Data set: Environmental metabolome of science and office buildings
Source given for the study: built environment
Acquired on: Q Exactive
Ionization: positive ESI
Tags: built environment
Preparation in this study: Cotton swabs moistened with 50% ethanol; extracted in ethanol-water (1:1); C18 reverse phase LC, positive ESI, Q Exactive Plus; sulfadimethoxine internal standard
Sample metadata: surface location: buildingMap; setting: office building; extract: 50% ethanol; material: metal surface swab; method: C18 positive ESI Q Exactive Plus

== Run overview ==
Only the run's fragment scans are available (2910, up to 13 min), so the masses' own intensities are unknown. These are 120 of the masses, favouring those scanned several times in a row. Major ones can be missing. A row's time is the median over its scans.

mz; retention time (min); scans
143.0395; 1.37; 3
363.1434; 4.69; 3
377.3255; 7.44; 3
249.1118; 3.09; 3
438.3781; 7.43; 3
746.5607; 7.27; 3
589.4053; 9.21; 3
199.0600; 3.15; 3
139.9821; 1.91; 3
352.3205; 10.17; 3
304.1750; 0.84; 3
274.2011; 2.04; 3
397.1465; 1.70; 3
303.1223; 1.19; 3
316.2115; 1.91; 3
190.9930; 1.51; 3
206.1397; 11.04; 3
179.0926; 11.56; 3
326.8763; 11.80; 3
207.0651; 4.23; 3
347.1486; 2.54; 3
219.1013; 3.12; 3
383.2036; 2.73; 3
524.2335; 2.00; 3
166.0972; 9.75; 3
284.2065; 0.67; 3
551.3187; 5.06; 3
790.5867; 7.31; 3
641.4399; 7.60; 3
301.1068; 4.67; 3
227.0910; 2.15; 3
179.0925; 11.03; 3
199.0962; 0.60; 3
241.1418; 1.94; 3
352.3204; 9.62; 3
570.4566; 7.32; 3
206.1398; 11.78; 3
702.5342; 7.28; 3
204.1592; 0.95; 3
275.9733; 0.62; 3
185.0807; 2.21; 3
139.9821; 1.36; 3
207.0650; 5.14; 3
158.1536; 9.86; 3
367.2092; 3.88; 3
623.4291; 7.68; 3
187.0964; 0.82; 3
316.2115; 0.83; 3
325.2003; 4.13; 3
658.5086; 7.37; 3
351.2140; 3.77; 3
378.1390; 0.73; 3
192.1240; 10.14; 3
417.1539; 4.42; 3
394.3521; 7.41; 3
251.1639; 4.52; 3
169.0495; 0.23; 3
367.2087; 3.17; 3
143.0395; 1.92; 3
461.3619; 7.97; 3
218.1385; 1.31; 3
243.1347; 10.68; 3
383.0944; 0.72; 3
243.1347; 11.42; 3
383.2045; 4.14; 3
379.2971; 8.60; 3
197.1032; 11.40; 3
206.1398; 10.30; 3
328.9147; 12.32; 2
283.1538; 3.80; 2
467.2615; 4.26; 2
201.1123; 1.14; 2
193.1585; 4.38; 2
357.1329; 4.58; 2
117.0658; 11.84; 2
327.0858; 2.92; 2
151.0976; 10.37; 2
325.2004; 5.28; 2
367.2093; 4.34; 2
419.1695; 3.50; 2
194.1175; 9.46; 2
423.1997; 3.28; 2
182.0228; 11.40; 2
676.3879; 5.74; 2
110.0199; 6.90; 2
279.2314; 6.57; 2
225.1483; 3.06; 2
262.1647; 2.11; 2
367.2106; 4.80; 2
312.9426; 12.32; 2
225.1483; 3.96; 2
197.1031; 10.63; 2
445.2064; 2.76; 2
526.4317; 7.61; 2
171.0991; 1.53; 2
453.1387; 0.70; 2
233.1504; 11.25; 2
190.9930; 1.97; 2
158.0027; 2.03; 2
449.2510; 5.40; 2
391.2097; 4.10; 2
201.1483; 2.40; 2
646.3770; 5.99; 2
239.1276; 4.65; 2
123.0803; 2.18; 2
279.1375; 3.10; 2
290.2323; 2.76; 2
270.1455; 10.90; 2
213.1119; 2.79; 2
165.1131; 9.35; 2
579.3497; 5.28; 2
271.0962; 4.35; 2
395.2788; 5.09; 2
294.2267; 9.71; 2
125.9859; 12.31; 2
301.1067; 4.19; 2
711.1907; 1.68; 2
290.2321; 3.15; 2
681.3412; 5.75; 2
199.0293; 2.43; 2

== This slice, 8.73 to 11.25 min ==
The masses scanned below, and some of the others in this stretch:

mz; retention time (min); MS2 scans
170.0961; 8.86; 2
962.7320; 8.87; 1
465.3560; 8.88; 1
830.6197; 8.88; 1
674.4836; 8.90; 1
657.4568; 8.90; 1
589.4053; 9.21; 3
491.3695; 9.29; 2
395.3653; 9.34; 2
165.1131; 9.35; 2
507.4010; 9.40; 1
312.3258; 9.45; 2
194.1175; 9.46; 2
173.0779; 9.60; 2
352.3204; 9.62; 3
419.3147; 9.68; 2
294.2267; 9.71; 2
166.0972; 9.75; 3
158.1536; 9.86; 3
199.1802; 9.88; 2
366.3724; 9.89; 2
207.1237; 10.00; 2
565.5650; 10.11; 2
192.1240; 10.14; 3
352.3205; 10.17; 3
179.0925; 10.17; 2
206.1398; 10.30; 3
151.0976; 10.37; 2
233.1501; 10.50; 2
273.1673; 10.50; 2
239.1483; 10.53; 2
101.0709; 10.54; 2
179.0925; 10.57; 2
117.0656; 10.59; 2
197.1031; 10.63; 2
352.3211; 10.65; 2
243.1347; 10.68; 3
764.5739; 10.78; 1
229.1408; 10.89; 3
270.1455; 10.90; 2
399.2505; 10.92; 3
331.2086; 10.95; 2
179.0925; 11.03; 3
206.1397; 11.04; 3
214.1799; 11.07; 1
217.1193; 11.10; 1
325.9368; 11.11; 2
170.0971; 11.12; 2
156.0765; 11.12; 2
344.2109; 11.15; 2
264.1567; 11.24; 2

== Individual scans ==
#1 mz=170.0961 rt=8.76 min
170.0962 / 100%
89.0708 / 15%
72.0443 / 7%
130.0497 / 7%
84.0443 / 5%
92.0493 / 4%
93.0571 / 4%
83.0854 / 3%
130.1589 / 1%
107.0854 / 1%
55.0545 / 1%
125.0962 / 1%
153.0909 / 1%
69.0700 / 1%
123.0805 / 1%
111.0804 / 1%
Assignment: Precursor loses C6H6 to 92.0493. The ion is C12H12N+.

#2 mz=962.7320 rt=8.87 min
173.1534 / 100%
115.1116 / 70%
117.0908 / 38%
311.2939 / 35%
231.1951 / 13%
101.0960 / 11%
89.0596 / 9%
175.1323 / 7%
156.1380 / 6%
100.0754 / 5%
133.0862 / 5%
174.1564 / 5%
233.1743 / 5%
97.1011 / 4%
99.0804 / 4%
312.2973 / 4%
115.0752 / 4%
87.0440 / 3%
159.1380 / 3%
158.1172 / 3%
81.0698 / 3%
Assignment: Ion formula probably C49H104NO16+.
Candidates for C49H100O16 [M+NH4]+, with the chance of each: CCCCOCC(C)OCC(C)OCC(C)OCC(C)OCC(C)OCC(C)OCC(C)OCC(C)OCC(C)OCC(C)OCC(C)OCC(C)OCC(C)OCC(C)OCC(C)O (in silico) 0.13; none of these 0.87

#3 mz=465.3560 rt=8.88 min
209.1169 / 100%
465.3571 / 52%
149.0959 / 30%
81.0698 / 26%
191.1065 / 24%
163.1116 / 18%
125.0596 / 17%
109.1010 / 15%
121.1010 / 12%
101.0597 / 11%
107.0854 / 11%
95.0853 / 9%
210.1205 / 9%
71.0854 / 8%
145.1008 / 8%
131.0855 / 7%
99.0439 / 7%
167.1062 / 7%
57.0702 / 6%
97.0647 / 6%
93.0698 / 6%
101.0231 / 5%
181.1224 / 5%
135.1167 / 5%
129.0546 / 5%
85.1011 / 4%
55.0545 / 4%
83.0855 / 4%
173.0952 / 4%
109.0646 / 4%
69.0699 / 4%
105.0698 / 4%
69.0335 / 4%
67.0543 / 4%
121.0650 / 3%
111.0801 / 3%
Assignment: Low-mass fragments fit 163.1116 C11H15O+, 149.0959 C10H13O+, 125.0596 C7H9O2+, 109.1010 C8H13+, 81.0698 C6H9+. Ranked ion formulas (unconfirmed): C28H49O5+, score 0.66. The first would be C28H48O5 as [M+H]+.

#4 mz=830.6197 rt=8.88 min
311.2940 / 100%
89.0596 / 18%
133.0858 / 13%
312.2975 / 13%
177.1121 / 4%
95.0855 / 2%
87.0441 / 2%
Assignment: [M+NH4]+ of C42H84O14; probably CCCCCCCCCCCCCCCCCC(=O)OCCOCCOCCOCCOCCOCCOCCOCCOCCOCCOCCOCCO or a near isomer. Class: Fatty Acyls.

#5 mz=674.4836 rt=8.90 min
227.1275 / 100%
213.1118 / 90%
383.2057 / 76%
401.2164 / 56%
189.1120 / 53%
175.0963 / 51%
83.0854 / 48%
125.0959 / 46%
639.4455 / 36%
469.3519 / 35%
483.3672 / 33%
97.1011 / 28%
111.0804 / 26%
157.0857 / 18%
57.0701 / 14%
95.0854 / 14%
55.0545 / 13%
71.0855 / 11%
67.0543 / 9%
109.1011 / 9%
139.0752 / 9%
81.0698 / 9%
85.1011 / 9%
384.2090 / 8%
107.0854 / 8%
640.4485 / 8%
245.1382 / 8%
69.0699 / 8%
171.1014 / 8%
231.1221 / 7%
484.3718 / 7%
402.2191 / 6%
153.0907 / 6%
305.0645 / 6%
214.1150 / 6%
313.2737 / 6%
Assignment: Precursor loses H2O + NH3 to 639.4455. Ion formula probably C36H68NO10+.

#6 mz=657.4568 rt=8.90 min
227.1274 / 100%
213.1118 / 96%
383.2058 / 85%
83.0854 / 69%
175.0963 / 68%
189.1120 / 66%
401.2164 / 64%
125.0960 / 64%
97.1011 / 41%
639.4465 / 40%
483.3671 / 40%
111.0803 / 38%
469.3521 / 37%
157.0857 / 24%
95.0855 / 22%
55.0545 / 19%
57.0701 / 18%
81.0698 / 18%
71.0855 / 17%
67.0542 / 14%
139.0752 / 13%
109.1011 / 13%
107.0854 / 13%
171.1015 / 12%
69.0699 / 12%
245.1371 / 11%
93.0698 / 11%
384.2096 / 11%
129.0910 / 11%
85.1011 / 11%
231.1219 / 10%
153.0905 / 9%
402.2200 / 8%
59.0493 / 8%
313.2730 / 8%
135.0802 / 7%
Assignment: Precursor loses H2O to 639.4465. Ion formula probably C36H65O10+.

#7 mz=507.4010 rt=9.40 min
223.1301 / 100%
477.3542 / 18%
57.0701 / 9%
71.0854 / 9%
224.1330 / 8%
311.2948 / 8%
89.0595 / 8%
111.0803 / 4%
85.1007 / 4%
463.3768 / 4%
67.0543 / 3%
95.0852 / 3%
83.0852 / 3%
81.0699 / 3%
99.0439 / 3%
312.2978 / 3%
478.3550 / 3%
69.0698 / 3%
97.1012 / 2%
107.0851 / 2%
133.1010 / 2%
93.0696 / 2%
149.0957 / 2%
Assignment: Low-mass fragments fit 89.0595 C4H9O2+, 71.0854 C5H11+, 57.0701 C4H9+. Ranked ion formulas (unconfirmed): C29H56NaO5+, score 0.08.

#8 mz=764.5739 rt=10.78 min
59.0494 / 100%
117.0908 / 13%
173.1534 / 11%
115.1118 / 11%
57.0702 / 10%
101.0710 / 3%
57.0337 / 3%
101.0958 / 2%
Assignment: Low-mass fragments fit 173.1534 C10H21O2+, 117.0908 C6H13O2+, 115.1118 C7H15O+, 59.0494 C3H7O+, 57.0702 C4H9+.

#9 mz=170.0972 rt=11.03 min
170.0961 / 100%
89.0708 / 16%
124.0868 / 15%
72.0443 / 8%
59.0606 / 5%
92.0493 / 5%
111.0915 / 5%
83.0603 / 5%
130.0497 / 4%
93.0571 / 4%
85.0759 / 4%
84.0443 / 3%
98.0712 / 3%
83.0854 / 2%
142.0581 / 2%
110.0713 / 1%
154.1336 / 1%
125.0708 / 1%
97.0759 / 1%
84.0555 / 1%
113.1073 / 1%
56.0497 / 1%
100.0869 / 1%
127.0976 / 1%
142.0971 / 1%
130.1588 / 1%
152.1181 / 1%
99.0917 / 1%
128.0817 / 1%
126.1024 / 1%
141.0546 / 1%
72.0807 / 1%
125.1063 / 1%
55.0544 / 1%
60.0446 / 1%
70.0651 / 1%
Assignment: Precursor loses C6H6 to 92.0493. Ion formula probably C12H12N+.

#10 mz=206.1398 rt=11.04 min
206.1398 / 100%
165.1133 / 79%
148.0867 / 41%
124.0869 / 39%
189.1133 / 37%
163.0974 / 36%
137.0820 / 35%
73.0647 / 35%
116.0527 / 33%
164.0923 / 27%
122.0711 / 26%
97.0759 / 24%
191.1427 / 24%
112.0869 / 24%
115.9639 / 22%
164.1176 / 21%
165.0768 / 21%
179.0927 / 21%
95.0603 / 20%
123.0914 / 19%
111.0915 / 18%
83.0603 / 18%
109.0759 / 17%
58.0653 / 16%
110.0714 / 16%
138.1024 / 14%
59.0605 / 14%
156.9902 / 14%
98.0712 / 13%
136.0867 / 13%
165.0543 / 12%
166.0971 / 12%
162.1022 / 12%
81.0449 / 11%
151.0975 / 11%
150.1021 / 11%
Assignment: Precursor loses NH3 to 189.1133, C3H6 to 164.0923. Ion formula probably C10H16N5+.

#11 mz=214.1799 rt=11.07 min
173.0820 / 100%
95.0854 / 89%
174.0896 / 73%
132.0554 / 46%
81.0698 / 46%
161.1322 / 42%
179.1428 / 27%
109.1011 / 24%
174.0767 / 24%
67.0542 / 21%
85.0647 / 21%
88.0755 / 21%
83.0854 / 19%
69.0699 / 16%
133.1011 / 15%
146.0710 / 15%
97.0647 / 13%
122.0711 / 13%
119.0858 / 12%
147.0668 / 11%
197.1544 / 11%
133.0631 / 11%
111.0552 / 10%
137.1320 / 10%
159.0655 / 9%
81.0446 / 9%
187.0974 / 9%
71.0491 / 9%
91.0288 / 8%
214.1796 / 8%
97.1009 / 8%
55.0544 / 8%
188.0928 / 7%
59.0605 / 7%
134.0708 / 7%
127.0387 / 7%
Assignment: Precursor loses NH3 to 197.1544, H2O + NH3 to 179.1428. The ion is C12H24NO2+.

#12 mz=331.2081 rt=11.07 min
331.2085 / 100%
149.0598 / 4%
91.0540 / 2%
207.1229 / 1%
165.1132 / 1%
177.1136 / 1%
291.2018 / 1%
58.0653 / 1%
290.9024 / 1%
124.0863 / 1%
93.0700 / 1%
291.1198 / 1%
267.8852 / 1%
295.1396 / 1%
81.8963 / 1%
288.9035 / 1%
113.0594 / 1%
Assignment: Low-mass fragments fit 165.1132 C8H13N4+, 124.0863 C6H10N3+, 93.0700 C7H9+, 91.0540 C7H7+, 58.0653 C3H8N+. Ranked ion formulas (unconfirmed): C13H27N6O4+, score 0.16.

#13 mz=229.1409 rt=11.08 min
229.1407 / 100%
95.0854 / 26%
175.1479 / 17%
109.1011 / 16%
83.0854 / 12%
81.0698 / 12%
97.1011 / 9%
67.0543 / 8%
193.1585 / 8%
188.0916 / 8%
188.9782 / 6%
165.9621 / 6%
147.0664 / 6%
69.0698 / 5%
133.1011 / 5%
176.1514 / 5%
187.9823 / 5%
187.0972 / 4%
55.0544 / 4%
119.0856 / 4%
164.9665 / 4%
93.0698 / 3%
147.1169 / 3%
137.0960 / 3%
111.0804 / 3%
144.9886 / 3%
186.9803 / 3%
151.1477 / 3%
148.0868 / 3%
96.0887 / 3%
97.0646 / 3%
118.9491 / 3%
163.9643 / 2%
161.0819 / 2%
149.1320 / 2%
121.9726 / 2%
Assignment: Low-mass fragments fit 148.0868 C8H10N3+.

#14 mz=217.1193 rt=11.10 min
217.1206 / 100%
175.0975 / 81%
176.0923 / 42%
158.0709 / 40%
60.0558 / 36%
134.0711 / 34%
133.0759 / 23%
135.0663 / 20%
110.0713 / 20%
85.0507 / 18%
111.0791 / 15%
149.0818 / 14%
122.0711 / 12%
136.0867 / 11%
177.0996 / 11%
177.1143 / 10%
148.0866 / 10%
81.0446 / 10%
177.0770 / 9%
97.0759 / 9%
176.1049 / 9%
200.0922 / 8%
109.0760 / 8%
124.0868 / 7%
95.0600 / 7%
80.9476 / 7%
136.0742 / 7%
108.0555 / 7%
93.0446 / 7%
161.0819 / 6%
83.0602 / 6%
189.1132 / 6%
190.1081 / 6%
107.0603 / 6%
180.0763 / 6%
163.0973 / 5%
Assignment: Precursor loses NH3 to 200.0922. Ion formula probably C10H13N6+.

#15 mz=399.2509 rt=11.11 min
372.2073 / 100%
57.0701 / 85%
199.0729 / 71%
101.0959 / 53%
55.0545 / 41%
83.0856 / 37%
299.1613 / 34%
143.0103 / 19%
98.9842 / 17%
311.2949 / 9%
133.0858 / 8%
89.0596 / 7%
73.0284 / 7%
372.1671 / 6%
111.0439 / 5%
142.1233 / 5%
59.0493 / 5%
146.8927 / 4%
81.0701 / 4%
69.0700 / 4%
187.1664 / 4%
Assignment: Tri(butoxyethyl)phosphate, CCCCOCCOP(=O)(OCCOCCCC)OCCOCCCC; C18H39O7P, [M+H]+. No standard was run. Class: Organic phosphoric acids and derivatives.
Candidates for C18H39O7P [M+H]+, with the chance of each: Tri(butoxyethyl)phosphate, CCCCOCCOP(=O)(OCCOCCCC)OCCOCCCC 0.94; none of these 0.06

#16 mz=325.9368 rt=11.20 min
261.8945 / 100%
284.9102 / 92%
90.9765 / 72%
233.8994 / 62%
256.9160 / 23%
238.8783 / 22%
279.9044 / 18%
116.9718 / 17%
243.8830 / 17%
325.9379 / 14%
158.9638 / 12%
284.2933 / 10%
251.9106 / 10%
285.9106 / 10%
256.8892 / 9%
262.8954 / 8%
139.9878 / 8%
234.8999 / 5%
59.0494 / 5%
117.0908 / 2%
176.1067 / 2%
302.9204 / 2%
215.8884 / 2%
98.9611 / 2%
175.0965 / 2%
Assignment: Likely inorganic or metal-containing ion.

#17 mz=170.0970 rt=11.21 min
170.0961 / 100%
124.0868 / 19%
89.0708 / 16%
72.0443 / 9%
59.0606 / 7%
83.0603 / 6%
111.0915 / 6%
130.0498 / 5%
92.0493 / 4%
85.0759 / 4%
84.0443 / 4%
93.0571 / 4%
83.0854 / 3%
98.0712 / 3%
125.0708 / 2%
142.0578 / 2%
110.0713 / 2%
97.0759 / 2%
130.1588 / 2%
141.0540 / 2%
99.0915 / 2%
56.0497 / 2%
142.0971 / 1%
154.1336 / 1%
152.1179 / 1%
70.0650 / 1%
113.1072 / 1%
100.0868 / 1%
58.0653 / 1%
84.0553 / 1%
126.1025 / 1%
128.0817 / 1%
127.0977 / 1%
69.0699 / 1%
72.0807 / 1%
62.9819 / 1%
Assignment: Precursor loses C6H6 to 92.0493. Ion formula probably C12H12N+.

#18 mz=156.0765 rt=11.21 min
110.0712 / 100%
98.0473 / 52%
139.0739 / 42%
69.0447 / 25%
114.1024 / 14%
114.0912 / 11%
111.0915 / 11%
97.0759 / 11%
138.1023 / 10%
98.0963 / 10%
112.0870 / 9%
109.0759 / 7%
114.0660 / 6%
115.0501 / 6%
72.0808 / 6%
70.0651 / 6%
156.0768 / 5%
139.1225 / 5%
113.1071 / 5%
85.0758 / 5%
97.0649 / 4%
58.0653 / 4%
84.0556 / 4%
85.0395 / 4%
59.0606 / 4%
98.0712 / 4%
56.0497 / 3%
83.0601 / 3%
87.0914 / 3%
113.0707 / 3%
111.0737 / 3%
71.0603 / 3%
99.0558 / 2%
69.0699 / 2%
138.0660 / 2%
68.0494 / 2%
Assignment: Precursor loses CH2O2 to 110.0712. Likely histidine, NC(Cc1c[nH]cn1)C(=O)O (C6H9N3O2, [M+H]+).
Candidates for C6H9N3O2 [M+H]+, with the chance of each: histidine, NC(Cc1c[nH]cn1)C(=O)O 0.77; none of these 0.23

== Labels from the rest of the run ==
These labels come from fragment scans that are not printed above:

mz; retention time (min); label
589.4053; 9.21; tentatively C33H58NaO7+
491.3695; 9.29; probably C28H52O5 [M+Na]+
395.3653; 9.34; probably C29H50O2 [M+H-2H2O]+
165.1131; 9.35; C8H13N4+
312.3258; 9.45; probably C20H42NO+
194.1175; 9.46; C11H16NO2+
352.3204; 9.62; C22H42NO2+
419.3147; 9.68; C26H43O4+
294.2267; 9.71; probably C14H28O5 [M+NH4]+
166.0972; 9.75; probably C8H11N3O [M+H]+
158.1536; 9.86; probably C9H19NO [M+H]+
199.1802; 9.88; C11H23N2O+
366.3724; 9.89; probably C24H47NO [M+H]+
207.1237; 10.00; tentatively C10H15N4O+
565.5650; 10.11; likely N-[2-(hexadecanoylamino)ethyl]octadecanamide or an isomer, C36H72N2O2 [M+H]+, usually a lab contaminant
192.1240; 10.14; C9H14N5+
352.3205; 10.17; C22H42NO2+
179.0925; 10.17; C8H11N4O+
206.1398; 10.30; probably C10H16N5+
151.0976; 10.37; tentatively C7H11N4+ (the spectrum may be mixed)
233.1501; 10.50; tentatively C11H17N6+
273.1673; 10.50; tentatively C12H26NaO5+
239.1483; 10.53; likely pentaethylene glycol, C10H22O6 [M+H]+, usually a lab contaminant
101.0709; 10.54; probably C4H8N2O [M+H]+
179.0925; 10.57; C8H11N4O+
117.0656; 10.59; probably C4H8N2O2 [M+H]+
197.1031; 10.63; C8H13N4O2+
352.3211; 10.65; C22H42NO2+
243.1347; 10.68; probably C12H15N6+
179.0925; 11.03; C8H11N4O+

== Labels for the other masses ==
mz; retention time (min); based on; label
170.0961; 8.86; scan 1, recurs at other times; probably C12H12N+ (perhaps background, or a peak's tail)
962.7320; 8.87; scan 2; tentatively C49H104NO16+
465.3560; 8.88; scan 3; unlabelled
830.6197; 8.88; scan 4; likely CCCCCCCCCCCCCCCCCC(=O)OCCOCCOCCOCCOCCOCCOCCOCCOCCOCCOCCOCCO or an isomer, C42H84O14 [M+NH4]+, usually a lab contaminant
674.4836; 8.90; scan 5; tentatively C36H68NO10+
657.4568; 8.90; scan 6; tentatively C36H65O10+
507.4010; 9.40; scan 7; unlabelled
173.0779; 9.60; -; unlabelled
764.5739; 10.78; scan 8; unlabelled
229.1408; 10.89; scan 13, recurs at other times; unlabelled (perhaps background, or a peak's tail)
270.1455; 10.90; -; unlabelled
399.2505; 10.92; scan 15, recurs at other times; Tri(butoxyethyl)phosphate, C18H39O7P [M+H]+, usually a lab contaminant (perhaps background, or a peak's tail)
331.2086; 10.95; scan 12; unlabelled
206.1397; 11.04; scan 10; tentatively C10H16N5+
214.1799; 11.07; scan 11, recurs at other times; C12H24NO2+ (perhaps background, or a peak's tail)
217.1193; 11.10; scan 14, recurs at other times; tentatively C10H13N6+ (perhaps background, or a peak's tail)
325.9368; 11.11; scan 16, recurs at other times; probably an inorganic or metal-containing ion (perhaps background, or a peak's tail)
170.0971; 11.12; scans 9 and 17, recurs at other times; tentatively C12H12N+ (perhaps background, or a peak's tail)
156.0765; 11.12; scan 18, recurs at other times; likely histidine, C6H9N3O2 [M+H]+ (perhaps background, or a peak's tail)
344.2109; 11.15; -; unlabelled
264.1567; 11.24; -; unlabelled